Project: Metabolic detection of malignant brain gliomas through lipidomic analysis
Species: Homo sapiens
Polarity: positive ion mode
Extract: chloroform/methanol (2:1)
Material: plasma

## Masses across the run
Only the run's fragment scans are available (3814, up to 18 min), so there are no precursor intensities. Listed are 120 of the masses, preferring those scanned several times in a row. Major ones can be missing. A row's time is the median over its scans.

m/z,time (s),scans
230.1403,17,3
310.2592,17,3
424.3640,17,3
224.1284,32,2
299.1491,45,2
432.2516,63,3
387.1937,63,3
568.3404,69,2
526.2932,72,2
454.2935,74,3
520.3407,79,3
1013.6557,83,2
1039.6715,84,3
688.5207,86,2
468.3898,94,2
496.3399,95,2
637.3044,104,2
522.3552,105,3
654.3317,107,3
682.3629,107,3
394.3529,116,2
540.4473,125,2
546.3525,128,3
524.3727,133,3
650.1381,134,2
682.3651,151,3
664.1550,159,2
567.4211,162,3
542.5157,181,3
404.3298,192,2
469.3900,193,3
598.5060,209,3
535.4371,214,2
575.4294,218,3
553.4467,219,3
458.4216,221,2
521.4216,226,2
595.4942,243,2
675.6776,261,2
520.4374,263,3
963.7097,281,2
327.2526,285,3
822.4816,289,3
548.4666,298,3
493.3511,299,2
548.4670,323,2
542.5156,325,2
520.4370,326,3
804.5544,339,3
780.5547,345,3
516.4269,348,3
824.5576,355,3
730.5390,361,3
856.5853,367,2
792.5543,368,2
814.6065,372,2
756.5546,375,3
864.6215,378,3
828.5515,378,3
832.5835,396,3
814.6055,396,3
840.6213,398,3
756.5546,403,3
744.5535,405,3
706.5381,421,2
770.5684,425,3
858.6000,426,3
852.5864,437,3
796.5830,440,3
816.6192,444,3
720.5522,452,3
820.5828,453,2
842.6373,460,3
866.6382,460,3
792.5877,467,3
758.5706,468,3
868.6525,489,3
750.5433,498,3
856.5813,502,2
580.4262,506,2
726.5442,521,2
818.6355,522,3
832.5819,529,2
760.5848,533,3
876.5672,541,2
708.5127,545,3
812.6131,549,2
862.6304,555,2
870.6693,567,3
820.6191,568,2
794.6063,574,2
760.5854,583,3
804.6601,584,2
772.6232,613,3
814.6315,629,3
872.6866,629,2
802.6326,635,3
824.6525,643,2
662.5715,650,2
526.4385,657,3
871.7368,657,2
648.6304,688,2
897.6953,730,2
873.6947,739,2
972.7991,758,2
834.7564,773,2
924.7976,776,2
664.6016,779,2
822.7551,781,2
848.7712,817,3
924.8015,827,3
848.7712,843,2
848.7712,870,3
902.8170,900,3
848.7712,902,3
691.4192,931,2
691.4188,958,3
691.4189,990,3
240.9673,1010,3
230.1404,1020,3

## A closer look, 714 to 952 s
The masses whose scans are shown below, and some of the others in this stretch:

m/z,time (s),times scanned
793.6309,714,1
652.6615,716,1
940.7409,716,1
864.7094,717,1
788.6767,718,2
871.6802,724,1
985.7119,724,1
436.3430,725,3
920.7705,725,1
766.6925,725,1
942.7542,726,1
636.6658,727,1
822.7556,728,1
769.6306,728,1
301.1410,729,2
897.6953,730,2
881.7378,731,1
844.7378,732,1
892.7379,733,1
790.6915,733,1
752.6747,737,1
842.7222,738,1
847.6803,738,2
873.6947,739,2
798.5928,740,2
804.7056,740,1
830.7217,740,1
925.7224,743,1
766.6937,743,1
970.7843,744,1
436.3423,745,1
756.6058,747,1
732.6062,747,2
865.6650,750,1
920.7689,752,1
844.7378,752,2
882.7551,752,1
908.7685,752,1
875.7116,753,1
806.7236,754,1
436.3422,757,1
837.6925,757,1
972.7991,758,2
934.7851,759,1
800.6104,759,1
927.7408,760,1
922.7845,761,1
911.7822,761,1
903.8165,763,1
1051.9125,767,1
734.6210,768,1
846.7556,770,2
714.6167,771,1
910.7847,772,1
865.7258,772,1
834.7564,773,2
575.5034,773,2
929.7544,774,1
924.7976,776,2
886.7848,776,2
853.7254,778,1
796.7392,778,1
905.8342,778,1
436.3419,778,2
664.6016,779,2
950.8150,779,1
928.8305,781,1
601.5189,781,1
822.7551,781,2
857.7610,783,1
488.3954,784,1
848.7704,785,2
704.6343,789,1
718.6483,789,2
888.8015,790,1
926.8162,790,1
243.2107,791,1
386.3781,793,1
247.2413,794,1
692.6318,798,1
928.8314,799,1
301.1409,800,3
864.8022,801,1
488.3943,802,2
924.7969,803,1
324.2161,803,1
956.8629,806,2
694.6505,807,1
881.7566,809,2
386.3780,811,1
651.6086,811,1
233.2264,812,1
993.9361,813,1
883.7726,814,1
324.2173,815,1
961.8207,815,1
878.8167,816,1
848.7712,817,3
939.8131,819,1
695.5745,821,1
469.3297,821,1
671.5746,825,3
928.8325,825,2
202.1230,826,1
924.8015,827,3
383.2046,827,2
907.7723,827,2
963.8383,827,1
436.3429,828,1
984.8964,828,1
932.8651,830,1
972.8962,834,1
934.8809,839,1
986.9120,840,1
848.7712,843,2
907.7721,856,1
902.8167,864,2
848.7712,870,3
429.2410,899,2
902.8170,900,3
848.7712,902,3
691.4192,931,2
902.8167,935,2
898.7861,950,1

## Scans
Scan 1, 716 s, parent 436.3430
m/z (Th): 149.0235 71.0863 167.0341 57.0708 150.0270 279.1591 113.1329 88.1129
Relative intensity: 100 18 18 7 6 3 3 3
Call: Ion C26H46NO4+, likely [M+NH4]+ of C26H42O4; structure open. Estimated probability 0.93.
Candidates for C26H42O4 [M+NH4]+, with the chance of each:
Dinonyl phthalate, CCCCCCCCCOC(=O)c1ccccc1C(=O)OCCCCCCCCC 0.11
Octyl decyl phthalate, CCCCCCCCCCOC(=O)c1ccccc1C(=O)OCCCCCCCC 0.05
1-O-heptyl 2-O-undecyl benzene-1,2-dicarboxylate, CCCCCCCCCCCOC(=O)c1ccccc1C(=O)OCCCCCCC 0.04
bis(2-ethylheptyl) benzene-1,2-dicarboxylate, CCCCCC(CC)COC(=O)c1ccccc1C(=O)OCC(CC)CCCCC 0.03
not listed 0.77
Peak assignments:
m/z 57.0708 C4H9+
m/z 71.0863 C5H11+
m/z 149.0235 C8H5O3+
m/z 167.0341 C8H7O4+

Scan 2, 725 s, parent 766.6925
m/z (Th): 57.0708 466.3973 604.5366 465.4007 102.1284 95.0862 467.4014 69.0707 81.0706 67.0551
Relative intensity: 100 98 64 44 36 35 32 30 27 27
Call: Ion formula probably C47H92NO6+. Estimated probability 0.86.
Peak assignments:
m/z 57.0708 C4H9+
m/z 67.0551 C5H7+
m/z 69.0707 C5H9+
m/z 81.0706 C6H9+
m/z 95.0862 C7H11+

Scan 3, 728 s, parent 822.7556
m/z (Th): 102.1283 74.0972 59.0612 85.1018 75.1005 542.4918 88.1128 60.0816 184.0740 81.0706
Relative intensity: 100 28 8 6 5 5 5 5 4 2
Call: Ion formula probably C51H100NO6+. Estimated probability 0.84.
Peak assignments:
m/z 85.1018 C6H13+

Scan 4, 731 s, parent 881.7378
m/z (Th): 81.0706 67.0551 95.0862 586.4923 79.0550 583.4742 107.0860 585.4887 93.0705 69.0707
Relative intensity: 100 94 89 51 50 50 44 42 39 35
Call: Ion formula probably C55H97N2O6+. This ion alone may not settle the call. Estimated probability 0.86.
Peak assignments:
m/z 67.0551 C5H7+
m/z 69.0707 C5H9+
m/z 79.0550 C6H7+
m/z 81.0706 C6H9+
m/z 93.0705 C7H9+
m/z 95.0862 C7H11+
m/z 107.0860 C8H11+

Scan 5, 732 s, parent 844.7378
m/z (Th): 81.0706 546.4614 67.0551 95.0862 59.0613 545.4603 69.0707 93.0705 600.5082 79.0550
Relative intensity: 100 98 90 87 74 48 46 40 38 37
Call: Ion formula probably C53H98NO6+. Estimated probability 0.89.
Peak assignments:
m/z 67.0551 C5H7+
m/z 69.0707 C5H9+
m/z 79.0550 C6H7+
m/z 81.0706 C6H9+
m/z 93.0705 C7H9+
m/z 95.0862 C7H11+
m/z 545.4603 C35H61O4+

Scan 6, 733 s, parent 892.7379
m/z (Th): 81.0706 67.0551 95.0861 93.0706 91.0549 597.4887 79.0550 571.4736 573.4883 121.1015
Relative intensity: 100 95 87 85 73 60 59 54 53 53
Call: Lipid: TG 54:8 (C57H94O6, [M+NH4]+).
Peak assignments:
m/z 67.0551 C5H7+
m/z 79.0550 C6H7+
m/z 81.0706 C6H9+
m/z 91.0549 C7H7+
m/z 93.0706 C7H9+
m/z 95.0861 C7H11+
m/z 121.1015 C9H13+
m/z 571.4736 C37H63O4+
m/z 573.4883 C37H65O4+
m/z 597.4887 C39H65O4+

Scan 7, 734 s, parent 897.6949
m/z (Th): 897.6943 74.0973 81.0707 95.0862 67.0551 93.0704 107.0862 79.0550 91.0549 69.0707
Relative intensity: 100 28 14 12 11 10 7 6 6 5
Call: Elutes with scan 6, and together they fit one molecule, C57H94O6, as [M+NH4]+ there and [M+Na]+ here. The ion is then C57H94NaO6+.
Peak assignments:
m/z 67.0551 C5H7+
m/z 69.0707 C5H9+
m/z 79.0550 C6H7+
m/z 81.0707 C6H9+
m/z 91.0549 C7H7+
m/z 93.0704 C7H9+
m/z 95.0862 C7H11+
m/z 107.0862 C8H11+
m/z 897.6943 C57H94NaO6+ (precursor)

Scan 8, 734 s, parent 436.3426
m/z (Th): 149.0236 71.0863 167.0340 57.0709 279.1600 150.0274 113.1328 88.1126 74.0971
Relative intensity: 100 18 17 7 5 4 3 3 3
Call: Ion C26H46NO4+, likely [M+NH4]+ of C26H42O4; structure open. Estimated probability 0.92.
Candidates for C26H42O4 [M+NH4]+, with the chance of each:
Dinonyl phthalate, CCCCCCCCCOC(=O)c1ccccc1C(=O)OCCCCCCCCC 0.11
Octyl decyl phthalate, CCCCCCCCCCOC(=O)c1ccccc1C(=O)OCCCCCCCC 0.05
1-O-heptyl 2-O-undecyl benzene-1,2-dicarboxylate, CCCCCCCCCCCOC(=O)c1ccccc1C(=O)OCCCCCCC 0.04
bis(2-ethylheptyl) benzene-1,2-dicarboxylate, CCCCCC(CC)COC(=O)c1ccccc1C(=O)OCC(CC)CCCCC 0.03
not listed 0.77
Peak assignments:
m/z 57.0709 C4H9+
m/z 71.0863 C5H11+
m/z 149.0236 C8H5O3+
m/z 167.0340 C8H7O4+
m/z 279.1600 C16H23O4+ loss of C10H23N

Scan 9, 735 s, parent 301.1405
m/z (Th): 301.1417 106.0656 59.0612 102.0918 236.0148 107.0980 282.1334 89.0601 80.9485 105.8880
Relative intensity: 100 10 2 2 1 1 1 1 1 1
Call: Small ions: 106.0656 C7H8N+, 89.0601 C4H9O2+, 59.0612 C2H7N2+. No formula scored well. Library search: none.

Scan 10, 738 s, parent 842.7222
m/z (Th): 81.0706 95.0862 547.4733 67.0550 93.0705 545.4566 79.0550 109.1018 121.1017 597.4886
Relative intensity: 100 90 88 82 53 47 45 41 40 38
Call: Lipid: TG 50:5 (C53H92O6, [M+NH4]+).
Peak assignments:
m/z 67.0550 C5H7+
m/z 79.0550 C6H7+
m/z 81.0706 C6H9+
m/z 93.0705 C7H9+
m/z 95.0862 C7H11+
m/z 109.1018 C8H13+
m/z 121.1017 C9H13+
m/z 545.4566 C35H61O4+
m/z 547.4733 C35H63O4+
m/z 597.4886 C39H65O4+

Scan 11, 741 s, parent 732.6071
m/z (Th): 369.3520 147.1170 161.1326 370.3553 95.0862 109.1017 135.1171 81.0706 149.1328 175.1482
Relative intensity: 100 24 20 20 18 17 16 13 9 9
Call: Small ions: 161.1326 C12H17+, 149.1328 C11H17+, 147.1170 C11H15+, 135.1171 C10H15+, 109.1017 C8H13+, 95.0862 C7H11+, 81.0706 C6H9+. No formula scored well. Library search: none.

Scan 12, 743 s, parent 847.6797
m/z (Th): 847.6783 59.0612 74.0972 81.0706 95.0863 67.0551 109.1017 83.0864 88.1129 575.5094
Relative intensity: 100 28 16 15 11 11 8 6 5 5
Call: Comes out with scan 10, and the two masses fit one molecule, C53H92O6, as [M+NH4]+ there and [M+Na]+ here. So this ion is probably C53H92NaO6+.
Peak assignments:
m/z 67.0551 C5H7+
m/z 81.0706 C6H9+
m/z 83.0864 C6H11+
m/z 95.0863 C7H11+
m/z 109.1017 C8H13+
m/z 575.5094 C37H67O4+
m/z 847.6783 C53H92NaO6+ (precursor)

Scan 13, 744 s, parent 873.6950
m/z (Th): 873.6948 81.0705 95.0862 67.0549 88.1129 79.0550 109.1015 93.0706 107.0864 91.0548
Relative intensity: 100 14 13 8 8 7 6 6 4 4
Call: Ion formula probably C55H94NaO6+.
Peak assignments:
m/z 67.0549 C5H7+
m/z 79.0550 C6H7+
m/z 81.0705 C6H9+
m/z 91.0548 C7H7+
m/z 93.0706 C7H9+
m/z 95.0862 C7H11+
m/z 107.0864 C8H11+
m/z 109.1015 C8H13+
m/z 873.6948 C55H94NaO6+ (precursor)

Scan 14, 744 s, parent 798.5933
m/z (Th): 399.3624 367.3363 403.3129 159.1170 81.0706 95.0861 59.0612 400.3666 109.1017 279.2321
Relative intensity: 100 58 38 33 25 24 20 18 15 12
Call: Small ions: 159.1170 C12H15+, 109.1017 C8H13+, 95.0861 C7H11+, 81.0706 C6H9+, 59.0612 C2H7N2+. No formula scored well. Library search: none.

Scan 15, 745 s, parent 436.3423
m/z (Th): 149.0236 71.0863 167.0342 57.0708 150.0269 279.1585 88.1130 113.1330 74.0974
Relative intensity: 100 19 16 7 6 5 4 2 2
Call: Ion C26H46NO4+, likely [M+NH4]+ of C26H42O4; structure open. Estimated probability 0.92.
Candidates for C26H42O4 [M+NH4]+, with the chance of each:
Dinonyl phthalate, CCCCCCCCCOC(=O)c1ccccc1C(=O)OCCCCCCCCC 0.11
Octyl decyl phthalate, CCCCCCCCCCOC(=O)c1ccccc1C(=O)OCCCCCCCC 0.05
1-O-heptyl 2-O-undecyl benzene-1,2-dicarboxylate, CCCCCCCCCCCOC(=O)c1ccccc1C(=O)OCCCCCCC 0.04
bis(2-ethylheptyl) benzene-1,2-dicarboxylate, CCCCCC(CC)COC(=O)c1ccccc1C(=O)OCC(CC)CCCCC 0.03
not listed 0.77
Peak assignments:
m/z 57.0708 C4H9+
m/z 71.0863 C5H11+
m/z 149.0236 C8H5O3+
m/z 167.0342 C8H7O4+

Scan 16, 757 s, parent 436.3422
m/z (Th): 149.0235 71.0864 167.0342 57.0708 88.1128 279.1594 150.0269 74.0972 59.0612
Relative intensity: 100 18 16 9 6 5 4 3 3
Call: Ion C26H46NO4+, likely [M+NH4]+ of C26H42O4; structure open. Estimated probability 0.92.
Candidates for C26H42O4 [M+NH4]+, with the chance of each:
Dinonyl phthalate, CCCCCCCCCOC(=O)c1ccccc1C(=O)OCCCCCCCCC 0.11
Octyl decyl phthalate, CCCCCCCCCCOC(=O)c1ccccc1C(=O)OCCCCCCCC 0.05
1-O-heptyl 2-O-undecyl benzene-1,2-dicarboxylate, CCCCCCCCCCCOC(=O)c1ccccc1C(=O)OCCCCCCC 0.04
bis(2-ethylheptyl) benzene-1,2-dicarboxylate, CCCCCC(CC)COC(=O)c1ccccc1C(=O)OCC(CC)CCCCC 0.03
not listed 0.77
Peak assignments:
m/z 57.0708 C4H9+
m/z 71.0864 C5H11+
m/z 149.0235 C8H5O3+
m/z 167.0342 C8H7O4+
m/z 279.1594 C16H23O4+ loss of C10H23N

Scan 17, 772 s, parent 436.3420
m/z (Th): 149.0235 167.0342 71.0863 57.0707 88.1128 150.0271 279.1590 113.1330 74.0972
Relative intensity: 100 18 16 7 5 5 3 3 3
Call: Ion C26H46NO4+, likely [M+NH4]+ of C26H42O4; structure open. Estimated probability 0.92.
Candidates for C26H42O4 [M+NH4]+, with the chance of each:
Dinonyl phthalate, CCCCCCCCCOC(=O)c1ccccc1C(=O)OCCCCCCCCC 0.11
Octyl decyl phthalate, CCCCCCCCCCOC(=O)c1ccccc1C(=O)OCCCCCCCC 0.05
1-O-heptyl 2-O-undecyl benzene-1,2-dicarboxylate, CCCCCCCCCCCOC(=O)c1ccccc1C(=O)OCCCCCCC 0.04
bis(2-ethylheptyl) benzene-1,2-dicarboxylate, CCCCCC(CC)COC(=O)c1ccccc1C(=O)OCC(CC)CCCCC 0.03
not listed 0.77
Peak assignments:
m/z 57.0707 C4H9+
m/z 71.0863 C5H11+
m/z 149.0235 C8H5O3+
m/z 167.0342 C8H7O4+

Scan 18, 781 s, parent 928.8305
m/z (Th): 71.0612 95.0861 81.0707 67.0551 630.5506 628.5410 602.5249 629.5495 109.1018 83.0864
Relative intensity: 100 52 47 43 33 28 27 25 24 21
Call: Ion formula probably C59H108NO6+. What was isolated is the M+2 isotope of that ion. Estimated probability 0.51.

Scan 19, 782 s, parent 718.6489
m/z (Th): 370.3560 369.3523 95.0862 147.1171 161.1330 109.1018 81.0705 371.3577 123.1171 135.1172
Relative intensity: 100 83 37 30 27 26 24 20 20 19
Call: The ion is C49H84NO2+. Estimated probability 0.99.
Peak assignments:
m/z 81.0705 C6H9+
m/z 95.0862 C7H11+
m/z 109.1018 C8H13+
m/z 123.1171 C9H15+
m/z 135.1172 C10H15+
m/z 147.1171 C11H15+
m/z 161.1330 C12H17+
m/z 369.3523 C27H45+

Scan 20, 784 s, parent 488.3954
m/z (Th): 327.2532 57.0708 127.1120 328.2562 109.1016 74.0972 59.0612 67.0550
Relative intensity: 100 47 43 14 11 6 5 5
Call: Ion formula probably C27H54NO6+.
Peak assignments:
m/z 57.0708 C4H9+
m/z 67.0550 C5H7+
m/z 109.1016 C8H13+
m/z 127.1120 C8H15O+
m/z 327.2532 C19H35O4+ loss of C8H19NO2

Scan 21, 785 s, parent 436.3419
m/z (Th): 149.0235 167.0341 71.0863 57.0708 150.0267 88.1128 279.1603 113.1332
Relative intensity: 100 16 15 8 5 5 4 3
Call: Ion C26H46NO4+, likely [M+NH4]+ of C26H42O4; structure open. Estimated probability 0.92.
Candidates for C26H42O4 [M+NH4]+, with the chance of each:
Dinonyl phthalate, CCCCCCCCCOC(=O)c1ccccc1C(=O)OCCCCCCCCC 0.11
Octyl decyl phthalate, CCCCCCCCCCOC(=O)c1ccccc1C(=O)OCCCCCCCC 0.05
1-O-heptyl 2-O-undecyl benzene-1,2-dicarboxylate, CCCCCCCCCCCOC(=O)c1ccccc1C(=O)OCCCCCCC 0.04
bis(2-ethylheptyl) benzene-1,2-dicarboxylate, CCCCCC(CC)COC(=O)c1ccccc1C(=O)OCC(CC)CCCCC 0.03
not listed 0.77
Peak assignments:
m/z 57.0708 C4H9+
m/z 71.0863 C5H11+
m/z 149.0235 C8H5O3+
m/z 167.0341 C8H7O4+

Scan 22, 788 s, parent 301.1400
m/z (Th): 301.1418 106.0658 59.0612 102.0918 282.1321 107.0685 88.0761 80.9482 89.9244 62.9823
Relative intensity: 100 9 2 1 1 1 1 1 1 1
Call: Ion formula probably C16H22NaO4+. This scan alone may not settle the call.

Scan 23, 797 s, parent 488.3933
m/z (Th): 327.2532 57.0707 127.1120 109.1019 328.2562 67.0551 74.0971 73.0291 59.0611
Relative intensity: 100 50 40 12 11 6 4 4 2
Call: Ion formula probably C27H54NO6+.
Peak assignments:
m/z 57.0707 C4H9+
m/z 67.0551 C5H7+
m/z 109.1019 C8H13+
m/z 127.1120 C8H15O+
m/z 327.2532 C19H35O4+ loss of C8H19NO2

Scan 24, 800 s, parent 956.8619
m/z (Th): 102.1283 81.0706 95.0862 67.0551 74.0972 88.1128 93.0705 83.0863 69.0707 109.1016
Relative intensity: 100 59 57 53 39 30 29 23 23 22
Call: Ion formula probably C61H114NO6+. Estimated probability 0.70.
Peak assignments:
m/z 67.0551 C5H7+
m/z 69.0707 C5H9+
m/z 81.0706 C6H9+
m/z 83.0863 C6H11+
m/z 93.0705 C7H9+
m/z 95.0862 C7H11+
m/z 109.1016 C8H13+

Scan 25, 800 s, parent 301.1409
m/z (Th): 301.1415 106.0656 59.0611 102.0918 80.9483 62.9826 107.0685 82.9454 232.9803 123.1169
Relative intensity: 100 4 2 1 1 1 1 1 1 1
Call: Ion formula probably C16H22NaO4+. This scan alone may not settle the call.

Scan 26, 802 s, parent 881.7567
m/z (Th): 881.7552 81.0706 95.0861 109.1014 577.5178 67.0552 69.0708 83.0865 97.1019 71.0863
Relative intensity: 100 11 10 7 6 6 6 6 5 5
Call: Ion C55H102NaO6+, likely [M+Na]+ of C55H102O6; structure open. Estimated probability 0.89.
Peak assignments:
m/z 67.0552 C5H7+
m/z 69.0708 C5H9+
m/z 71.0863 C5H11+
m/z 81.0706 C6H9+
m/z 83.0865 C6H11+
m/z 95.0861 C7H11+
m/z 97.1019 C7H13+
m/z 109.1014 C8H13+
m/z 577.5178 C35H70NaO4+
m/z 881.7552 C55H102NaO6+ (precursor)

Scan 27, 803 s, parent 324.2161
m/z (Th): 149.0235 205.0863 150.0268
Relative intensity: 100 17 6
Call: Tentatively 2-O-(3-methylbutyl) 1-O-pentyl benzene-1,2-dicarboxylate, CCCCCOC(=O)c1ccccc1C(=O)OCCC(C)C or a related isomer (C18H26O4, [M+NH4]+). Estimated probability 0.51.
Peak assignments:
m/z 149.0235 C8H5O3+

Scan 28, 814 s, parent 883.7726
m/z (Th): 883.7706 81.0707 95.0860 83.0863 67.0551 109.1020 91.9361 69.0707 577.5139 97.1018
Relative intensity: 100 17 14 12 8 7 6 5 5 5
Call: Ion C55H104NaO6+, likely [M+Na]+ of C55H104O6; structure open. This scan alone may not settle the call. Estimated probability 0.89.
Peak assignments:
m/z 67.0551 C5H7+
m/z 69.0707 C5H9+
m/z 81.0707 C6H9+
m/z 83.0863 C6H11+
m/z 95.0860 C7H11+
m/z 97.1018 C7H13+
m/z 109.1020 C8H13+
m/z 883.7706 C55H104NaO6+ (precursor)

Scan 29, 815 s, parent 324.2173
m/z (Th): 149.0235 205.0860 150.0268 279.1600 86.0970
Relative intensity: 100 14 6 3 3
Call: Tentatively 2-O-(3-methylbutyl) 1-O-pentyl benzene-1,2-dicarboxylate, CCCCCOC(=O)c1ccccc1C(=O)OCCC(C)C or a related isomer (C18H26O4, [M+NH4]+). Estimated probability 0.51.
Peak assignments:
m/z 149.0235 C8H5O3+

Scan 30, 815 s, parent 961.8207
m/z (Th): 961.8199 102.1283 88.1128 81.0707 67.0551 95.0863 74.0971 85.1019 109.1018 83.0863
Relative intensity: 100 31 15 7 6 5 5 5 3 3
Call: The ion is C61H110NaO6+.

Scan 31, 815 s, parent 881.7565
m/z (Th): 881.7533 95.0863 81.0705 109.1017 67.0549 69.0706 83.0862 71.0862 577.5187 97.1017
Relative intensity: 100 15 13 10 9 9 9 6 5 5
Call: Small ions: 109.1017 C8H13+, 97.1017 C7H13+, 95.0863 C7H11+, 83.0862 C6H11+, 81.0705 C6H9+, 71.0862 C5H11+, 69.0706 C5H9+, 67.0549 C5H7+. No formula scored well. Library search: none.

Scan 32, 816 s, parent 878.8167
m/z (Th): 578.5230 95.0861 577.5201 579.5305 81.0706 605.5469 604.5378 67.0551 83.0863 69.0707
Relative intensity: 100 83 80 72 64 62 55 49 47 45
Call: Elutes with scan 28, and the two masses fit one molecule, C55H104O6, as [M+Na]+ there and [M+NH4]+ here. So this ion is probably C55H108NO6+.
Peak assignments:
m/z 67.0551 C5H7+
m/z 69.0707 C5H9+
m/z 81.0706 C6H9+
m/z 83.0863 C6H11+
m/z 95.0861 C7H11+
m/z 577.5201 C37H69O4+

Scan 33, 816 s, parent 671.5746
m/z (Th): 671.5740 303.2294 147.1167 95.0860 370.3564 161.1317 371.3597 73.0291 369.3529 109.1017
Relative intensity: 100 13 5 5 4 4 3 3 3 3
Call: Ion C45H76NaO2+, likely [M+Na]+ of C45H76O2; structure open. Estimated probability 0.96.
Peak assignments:
m/z 73.0291 C3H5O2+
m/z 95.0860 C7H11+
m/z 109.1017 C8H13+
m/z 147.1167 C11H15+
m/z 303.2294 C18H32NaO2+
m/z 671.5740 C45H76NaO2+ (precursor)

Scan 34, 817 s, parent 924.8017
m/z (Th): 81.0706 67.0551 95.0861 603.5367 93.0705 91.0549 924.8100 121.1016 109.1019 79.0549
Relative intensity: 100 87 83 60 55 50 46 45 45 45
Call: [M+NH4]+ of TG 56:6, C59H102O6 (rule-based lipid annotation).
Peak assignments:
m/z 67.0551 C5H7+
m/z 79.0549 C6H7+
m/z 81.0706 C6H9+
m/z 91.0549 C7H7+
m/z 93.0705 C7H9+
m/z 95.0861 C7H11+
m/z 109.1019 C8H13+
m/z 121.1016 C9H13+
m/z 603.5367 C39H71O4+
m/z 924.8100 C59H106NO6+ (precursor)

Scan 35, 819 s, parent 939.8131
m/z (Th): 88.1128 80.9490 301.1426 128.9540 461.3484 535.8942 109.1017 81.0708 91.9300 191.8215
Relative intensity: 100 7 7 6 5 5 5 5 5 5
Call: Small ions: 109.1017 C8H13+, 88.1128 C5H14N+. No formula scored well. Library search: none.

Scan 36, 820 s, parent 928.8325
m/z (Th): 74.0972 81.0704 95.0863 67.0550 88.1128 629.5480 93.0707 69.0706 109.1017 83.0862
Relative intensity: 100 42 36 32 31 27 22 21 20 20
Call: Ion formula probably C57H111NNaO6+. This ion alone may not settle the call. Estimated probability 0.82.
Peak assignments:
m/z 67.0550 C5H7+
m/z 69.0706 C5H9+
m/z 74.0972 C4H12N+
m/z 81.0704 C6H9+
m/z 83.0862 C6H11+
m/z 88.1128 C5H14N+
m/z 93.0707 C7H9+
m/z 95.0863 C7H11+
m/z 109.1017 C8H13+
m/z 629.5480 C39H74NaO4+

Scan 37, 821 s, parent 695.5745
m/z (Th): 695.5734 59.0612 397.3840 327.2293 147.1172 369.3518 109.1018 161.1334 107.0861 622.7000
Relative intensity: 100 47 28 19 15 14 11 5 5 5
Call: Ion formula probably C47H76NaO2+. Estimated probability 0.88. Class: Steroids and steroid derivatives. This scan alone may not settle the call.
Peak assignments:
m/z 107.0861 C8H11+
m/z 109.1018 C8H13+
m/z 147.1172 C11H15+
m/z 161.1334 C12H17+
m/z 327.2293 C20H32NaO2+
m/z 695.5734 C47H76NaO2+ (precursor)

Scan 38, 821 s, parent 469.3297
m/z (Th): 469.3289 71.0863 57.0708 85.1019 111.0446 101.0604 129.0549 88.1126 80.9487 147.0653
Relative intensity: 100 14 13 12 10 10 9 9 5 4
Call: Ion formula probably C28H46NaO4+. This ion alone may not settle the call. Estimated probability 0.62.
Peak assignments:
m/z 57.0708 C4H9+
m/z 71.0863 C5H11+
m/z 85.1019 C6H13+
m/z 101.0604 C5H9O2+
m/z 111.0446 C6H7O2+
m/z 129.0549 C6H9O3+
m/z 147.0653 C6H11O4+
m/z 469.3289 C28H46NaO4+ (precursor)

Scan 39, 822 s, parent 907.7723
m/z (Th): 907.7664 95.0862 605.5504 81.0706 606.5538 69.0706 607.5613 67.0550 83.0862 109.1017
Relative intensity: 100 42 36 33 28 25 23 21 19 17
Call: Appears at about the same time as scan 34, and the two masses fit one molecule, C59H102O6, as [M+NH4]+ there and [M+H]+ here. From this scan alone: Small ions: 109.1017 C8H13+, 95.0862 C7H11+, 83.0862 C6H11+, 81.0706 C6H9+, 69.0706 C5H9+, 67.0550 C5H7+. No formula scored well. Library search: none.

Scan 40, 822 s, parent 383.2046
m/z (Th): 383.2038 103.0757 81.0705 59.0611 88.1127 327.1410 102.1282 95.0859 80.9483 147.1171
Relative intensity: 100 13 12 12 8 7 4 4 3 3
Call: Tentatively Tributyl citrate, CCCCOC(=O)CC(O)(CC(=O)OCCCC)C(=O)OCCCC (C18H32O7, [M+Na]+). Estimated probability 0.68.
Candidates for C18H32O7 [M+Na]+, with the chance of each:
Tributyl citrate, CCCCOC(=O)CC(O)(CC(=O)OCCCC)C(=O)OCCCC 0.68
not listed 0.32
Peak assignments:
m/z 81.0705 C6H9+
m/z 95.0859 C7H11+
m/z 103.0757 C5H11O2+
m/z 147.1171 C11H15+
m/z 327.1410 C14H24NaO7+ loss of C4H8
m/z 383.2038 C18H32NaO7+ (precursor)

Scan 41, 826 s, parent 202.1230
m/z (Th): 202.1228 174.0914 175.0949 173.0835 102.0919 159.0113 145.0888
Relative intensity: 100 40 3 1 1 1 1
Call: Tentatively 6-ethoxy-2,4-dimethylquinoline, CCOc1ccc2nc(C)cc(C)c2c1 (C13H15NO, [M+H]+). Estimated probability 0.66.
Candidates for C13H15NO [M+H]+, with the chance of each:
6-ethoxy-2,4-dimethylquinoline, CCOc1ccc2nc(C)cc(C)c2c1 0.66
not listed 0.34
Peak assignments:
m/z 174.0914 C11H12NO+ loss of C2H4
m/z 202.1228 C13H16NO+ (precursor)

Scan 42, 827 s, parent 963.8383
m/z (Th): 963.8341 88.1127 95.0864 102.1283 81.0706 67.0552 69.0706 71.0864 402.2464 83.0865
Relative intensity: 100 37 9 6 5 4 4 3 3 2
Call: Ion formula probably C61H112NaO6+. This scan alone may not settle the call.

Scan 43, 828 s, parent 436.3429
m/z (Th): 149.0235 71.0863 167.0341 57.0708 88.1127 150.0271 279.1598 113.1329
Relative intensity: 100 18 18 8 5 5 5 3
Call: Ion C26H46NO4+, likely [M+NH4]+ of C26H42O4; structure open. Estimated probability 0.92.
Candidates for C26H42O4 [M+NH4]+, with the chance of each:
Dinonyl phthalate, CCCCCCCCCOC(=O)c1ccccc1C(=O)OCCCCCCCCC 0.11
Octyl decyl phthalate, CCCCCCCCCCOC(=O)c1ccccc1C(=O)OCCCCCCCC 0.05
1-O-heptyl 2-O-undecyl benzene-1,2-dicarboxylate, CCCCCCCCCCCOC(=O)c1ccccc1C(=O)OCCCCCCC 0.04
bis(2-ethylheptyl) benzene-1,2-dicarboxylate, CCCCCC(CC)COC(=O)c1ccccc1C(=O)OCC(CC)CCCCC 0.03
not listed 0.77
Peak assignments:
m/z 57.0708 C4H9+
m/z 71.0863 C5H11+
m/z 149.0235 C8H5O3+
m/z 167.0341 C8H7O4+
m/z 279.1598 C16H23O4+ loss of C10H23N

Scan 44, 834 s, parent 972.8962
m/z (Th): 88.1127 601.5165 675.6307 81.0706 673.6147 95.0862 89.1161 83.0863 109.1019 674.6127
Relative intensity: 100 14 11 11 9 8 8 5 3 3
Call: The ion is C62H118NO6+. Estimated probability 0.98.
Peak assignments:
m/z 81.0706 C6H9+
m/z 83.0863 C6H11+
m/z 95.0862 C7H11+
m/z 673.6147 C44H81O4+
m/z 675.6307 C44H83O4+

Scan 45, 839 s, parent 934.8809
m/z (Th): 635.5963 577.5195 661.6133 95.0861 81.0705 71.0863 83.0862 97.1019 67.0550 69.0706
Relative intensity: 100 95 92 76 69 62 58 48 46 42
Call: The ion is C59H116NO6+. Estimated probability 0.99.
Peak assignments:
m/z 67.0550 C5H7+
m/z 69.0706 C5H9+
m/z 71.0863 C5H11+
m/z 81.0705 C6H9+
m/z 83.0862 C6H11+
m/z 95.0861 C7H11+
m/z 97.1019 C7H13+
m/z 577.5195 C37H69O4+
m/z 635.5963 C41H79O4+
m/z 661.6133 C43H81O4+

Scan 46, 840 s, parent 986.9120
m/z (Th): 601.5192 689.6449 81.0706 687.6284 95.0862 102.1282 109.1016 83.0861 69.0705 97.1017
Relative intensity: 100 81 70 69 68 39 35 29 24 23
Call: The ion is C63H120NO6+. Estimated probability 1.00.
Peak assignments:
m/z 69.0705 C5H9+
m/z 81.0706 C6H9+
m/z 83.0861 C6H11+
m/z 95.0862 C7H11+
m/z 97.1017 C7H13+
m/z 109.1016 C8H13+
m/z 601.5192 C39H69O4+
m/z 687.6284 C45H83O4+
m/z 689.6449 C45H85O4+

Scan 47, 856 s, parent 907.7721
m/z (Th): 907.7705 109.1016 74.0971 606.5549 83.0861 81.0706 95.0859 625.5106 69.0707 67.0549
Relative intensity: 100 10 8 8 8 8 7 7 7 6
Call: Ion formula probably C57H104NaO6+.
Peak assignments:
m/z 67.0549 C5H7+
m/z 69.0707 C5H9+
m/z 81.0706 C6H9+
m/z 83.0861 C6H11+
m/z 95.0859 C7H11+
m/z 109.1016 C8H13+
m/z 907.7705 C57H104NaO6+ (precursor)

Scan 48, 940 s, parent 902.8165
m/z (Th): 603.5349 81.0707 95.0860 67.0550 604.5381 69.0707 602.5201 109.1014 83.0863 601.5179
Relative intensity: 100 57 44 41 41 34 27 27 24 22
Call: The ion is C57H108NO6+. Estimated probability 1.00. Class: Glycerolipids.
Peak assignments:
m/z 67.0550 C5H7+
m/z 69.0707 C5H9+
m/z 81.0707 C6H9+
m/z 83.0863 C6H11+
m/z 95.0860 C7H11+
m/z 109.1014 C8H13+
m/z 602.5201 C38H68NO4+
m/z 603.5349 C39H71O4+

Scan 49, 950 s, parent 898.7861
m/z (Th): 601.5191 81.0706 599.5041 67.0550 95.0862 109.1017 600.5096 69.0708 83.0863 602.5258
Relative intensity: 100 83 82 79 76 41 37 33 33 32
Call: The ion is C57H104NO6+. Estimated probability 1.00.
Peak assignments:
m/z 67.0550 C5H7+
m/z 69.0708 C5H9+
m/z 81.0706 C6H9+
m/z 83.0863 C6H11+
m/z 95.0862 C7H11+
m/z 109.1017 C8H13+
m/z 599.5041 C39H67O4+
m/z 601.5191 C39H69O4+

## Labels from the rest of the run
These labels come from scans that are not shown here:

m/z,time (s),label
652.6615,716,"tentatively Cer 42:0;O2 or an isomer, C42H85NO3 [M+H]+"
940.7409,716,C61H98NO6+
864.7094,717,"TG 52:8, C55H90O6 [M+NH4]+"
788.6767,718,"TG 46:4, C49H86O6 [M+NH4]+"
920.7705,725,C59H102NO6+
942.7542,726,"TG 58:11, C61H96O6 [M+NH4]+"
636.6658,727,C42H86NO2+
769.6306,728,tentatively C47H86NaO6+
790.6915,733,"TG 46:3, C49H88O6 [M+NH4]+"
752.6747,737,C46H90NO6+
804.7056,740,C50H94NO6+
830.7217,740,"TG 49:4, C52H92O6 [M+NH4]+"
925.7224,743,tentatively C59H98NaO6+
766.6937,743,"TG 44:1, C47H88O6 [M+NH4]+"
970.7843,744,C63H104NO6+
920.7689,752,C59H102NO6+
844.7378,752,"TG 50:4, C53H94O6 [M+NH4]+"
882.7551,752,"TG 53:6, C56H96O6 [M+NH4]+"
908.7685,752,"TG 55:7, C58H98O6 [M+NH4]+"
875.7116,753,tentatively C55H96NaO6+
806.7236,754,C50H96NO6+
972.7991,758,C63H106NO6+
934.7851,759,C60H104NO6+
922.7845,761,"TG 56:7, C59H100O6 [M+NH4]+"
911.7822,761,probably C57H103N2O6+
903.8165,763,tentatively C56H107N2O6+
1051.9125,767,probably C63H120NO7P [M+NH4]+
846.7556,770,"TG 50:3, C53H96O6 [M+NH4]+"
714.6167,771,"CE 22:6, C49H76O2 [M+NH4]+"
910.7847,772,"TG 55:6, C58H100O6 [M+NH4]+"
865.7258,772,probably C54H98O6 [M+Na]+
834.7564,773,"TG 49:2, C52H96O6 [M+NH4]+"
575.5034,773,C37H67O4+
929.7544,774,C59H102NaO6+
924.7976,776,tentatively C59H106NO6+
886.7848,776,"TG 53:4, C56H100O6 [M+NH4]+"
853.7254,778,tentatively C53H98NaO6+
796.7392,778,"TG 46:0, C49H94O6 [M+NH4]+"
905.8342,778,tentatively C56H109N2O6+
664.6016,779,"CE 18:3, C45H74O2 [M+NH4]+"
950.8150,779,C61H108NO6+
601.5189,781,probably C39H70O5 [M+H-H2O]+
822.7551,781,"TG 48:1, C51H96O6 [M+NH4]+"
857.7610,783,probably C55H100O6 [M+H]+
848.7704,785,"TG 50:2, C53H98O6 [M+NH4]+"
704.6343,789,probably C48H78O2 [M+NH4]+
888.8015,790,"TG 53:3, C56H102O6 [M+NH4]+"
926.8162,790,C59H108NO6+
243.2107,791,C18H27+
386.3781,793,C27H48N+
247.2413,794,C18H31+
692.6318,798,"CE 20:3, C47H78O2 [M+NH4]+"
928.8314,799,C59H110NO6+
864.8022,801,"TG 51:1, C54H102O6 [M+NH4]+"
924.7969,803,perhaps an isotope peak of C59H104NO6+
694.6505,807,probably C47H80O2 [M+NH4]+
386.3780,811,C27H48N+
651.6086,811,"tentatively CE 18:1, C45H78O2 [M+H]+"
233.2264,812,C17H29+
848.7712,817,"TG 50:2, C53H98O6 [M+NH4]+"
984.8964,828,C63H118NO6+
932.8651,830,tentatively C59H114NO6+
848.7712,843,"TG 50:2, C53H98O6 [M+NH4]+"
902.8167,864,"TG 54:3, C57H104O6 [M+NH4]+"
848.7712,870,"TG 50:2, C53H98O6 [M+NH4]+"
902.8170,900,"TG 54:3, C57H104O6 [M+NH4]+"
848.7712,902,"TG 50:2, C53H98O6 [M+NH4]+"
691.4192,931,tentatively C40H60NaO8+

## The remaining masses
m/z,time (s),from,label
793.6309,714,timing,probably [M+Na]+ of the molecule that gives 788.6767 (TG 46:4)
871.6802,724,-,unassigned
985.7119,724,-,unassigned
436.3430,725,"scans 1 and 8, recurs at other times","probably C26H42O4 [M+NH4]+ (perhaps background, or a peak's tail)"
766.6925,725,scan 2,tentatively C47H92NO6+
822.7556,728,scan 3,tentatively C51H100NO6+
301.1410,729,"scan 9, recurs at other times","unassigned (perhaps background, or a peak's tail)"
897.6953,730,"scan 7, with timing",probably [M+Na]+ of the molecule that gives 892.7379 (TG 54:8)
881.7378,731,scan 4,tentatively C55H97N2O6+
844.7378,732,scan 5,tentatively C53H98NO6+
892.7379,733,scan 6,"TG 54:8, C57H94O6 [M+NH4]+"
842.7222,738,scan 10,"TG 50:5, C53H92O6 [M+NH4]+"
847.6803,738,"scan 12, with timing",probably [M+Na]+ of the molecule that gives 842.7222 (TG 50:5)
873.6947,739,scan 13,tentatively C55H94NaO6+
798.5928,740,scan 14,unassigned
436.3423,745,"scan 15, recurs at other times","probably C26H42O4 [M+NH4]+ (perhaps background, or a peak's tail)"
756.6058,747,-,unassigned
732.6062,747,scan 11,unassigned
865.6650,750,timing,probably [M+K]+ of the molecule that gives 844.7378 (TG 50:4)
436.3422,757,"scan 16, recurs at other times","probably C26H42O4 [M+NH4]+ (perhaps background, or a peak's tail)"
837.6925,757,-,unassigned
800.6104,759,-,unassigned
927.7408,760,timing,probably [M+Na]+ of the molecule that gives 922.7845 (TG 56:7)
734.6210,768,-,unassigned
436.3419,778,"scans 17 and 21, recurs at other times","probably C26H42O4 [M+NH4]+ (perhaps background, or a peak's tail)"
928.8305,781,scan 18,perhaps an isotope peak of C59H108NO6+
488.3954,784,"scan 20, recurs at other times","tentatively C27H54NO6+ (perhaps background, or a peak's tail)"
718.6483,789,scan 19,C49H84NO2+
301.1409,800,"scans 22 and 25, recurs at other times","tentatively C16H22NaO4+ (perhaps background, or a peak's tail)"
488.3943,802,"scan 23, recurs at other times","tentatively C27H54NO6+ (perhaps background, or a peak's tail)"
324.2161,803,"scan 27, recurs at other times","tentatively 2-O-(3-methylbutyl) 1-O-pentyl benzene-1,2-dicarboxylate or an isomer, C18H26O4 [M+NH4]+, usually a lab contaminant (perhaps background, or a peak's tail)"
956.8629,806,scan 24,tentatively C61H114NO6+
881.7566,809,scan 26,probably C55H102O6 [M+Na]+
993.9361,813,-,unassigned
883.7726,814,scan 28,probably C55H104O6 [M+Na]+
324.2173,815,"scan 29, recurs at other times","tentatively 2-O-(3-methylbutyl) 1-O-pentyl benzene-1,2-dicarboxylate or an isomer, C18H26O4 [M+NH4]+, usually a lab contaminant (perhaps background, or a peak's tail)"
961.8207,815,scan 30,probably C61H110NaO6+
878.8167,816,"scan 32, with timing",probably [M+NH4]+ of the molecule that gives 883.7726 (C55H104O6)
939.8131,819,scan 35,unassigned
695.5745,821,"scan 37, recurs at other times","tentatively C47H76NaO2+ (perhaps background, or a peak's tail)"
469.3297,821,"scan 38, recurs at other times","tentatively C28H46NaO4+ (perhaps background, or a peak's tail)"
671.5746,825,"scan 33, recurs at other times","probably C45H76O2 [M+Na]+ (perhaps background, or a peak's tail)"
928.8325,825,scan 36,tentatively C57H111NNaO6+
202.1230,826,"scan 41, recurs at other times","tentatively 6-ethoxy-2,4-dimethylquinoline, C13H15NO [M+H]+ (perhaps background, or a peak's tail)"
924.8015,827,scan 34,"TG 56:6, C59H102O6 [M+NH4]+"
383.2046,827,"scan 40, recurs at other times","tentatively Tributyl citrate, C18H32O7 [M+Na]+, usually a lab contaminant (perhaps background, or a peak's tail)"
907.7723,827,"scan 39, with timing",probably [M+H]+ of the molecule that gives 924.8015 (TG 56:6)
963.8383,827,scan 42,tentatively C61H112NaO6+
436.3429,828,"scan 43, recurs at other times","probably C26H42O4 [M+NH4]+ (perhaps background, or a peak's tail)"
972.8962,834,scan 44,C62H118NO6+
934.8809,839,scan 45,C59H116NO6+
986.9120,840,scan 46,C63H120NO6+
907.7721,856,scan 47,tentatively C57H104NaO6+
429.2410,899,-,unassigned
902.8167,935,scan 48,C57H108NO6+
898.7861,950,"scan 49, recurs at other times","C57H104NO6+ (perhaps background, or a peak's tail)"

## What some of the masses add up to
- At 718 s, 2 masses probably come from one molecule, TG 46:4 (C49H86O6): 788.6767 [M+NH4]+ and 793.6309 [M+Na]+.
- At 733 s, 2 masses probably come from one molecule, TG 54:8 (C57H94O6): 892.7379 [M+NH4]+ and 897.6953 [M+Na]+.
- At 738 s, 2 masses probably come from one molecule, TG 50:5 (C53H92O6): 842.7222 [M+NH4]+ and 847.6803 [M+Na]+.
- At 752 s, 2 masses probably come from one molecule, TG 50:4 (C53H94O6): 844.7378 [M+NH4]+ and 865.6650 [M+K]+.
- At 761 s, 2 masses probably come from one molecule, TG 56:7 (C59H100O6): 922.7845 [M+NH4]+ and 927.7408 [M+Na]+.
- At 814 s, 2 masses probably come from one molecule, C55H104O6: 883.7726 [M+Na]+ and 878.8167 [M+NH4]+.
- At 827 s, 2 masses probably come from one molecule, TG 56:6 (C59H102O6): 924.8015 [M+NH4]+ and 907.7723 [M+H]+.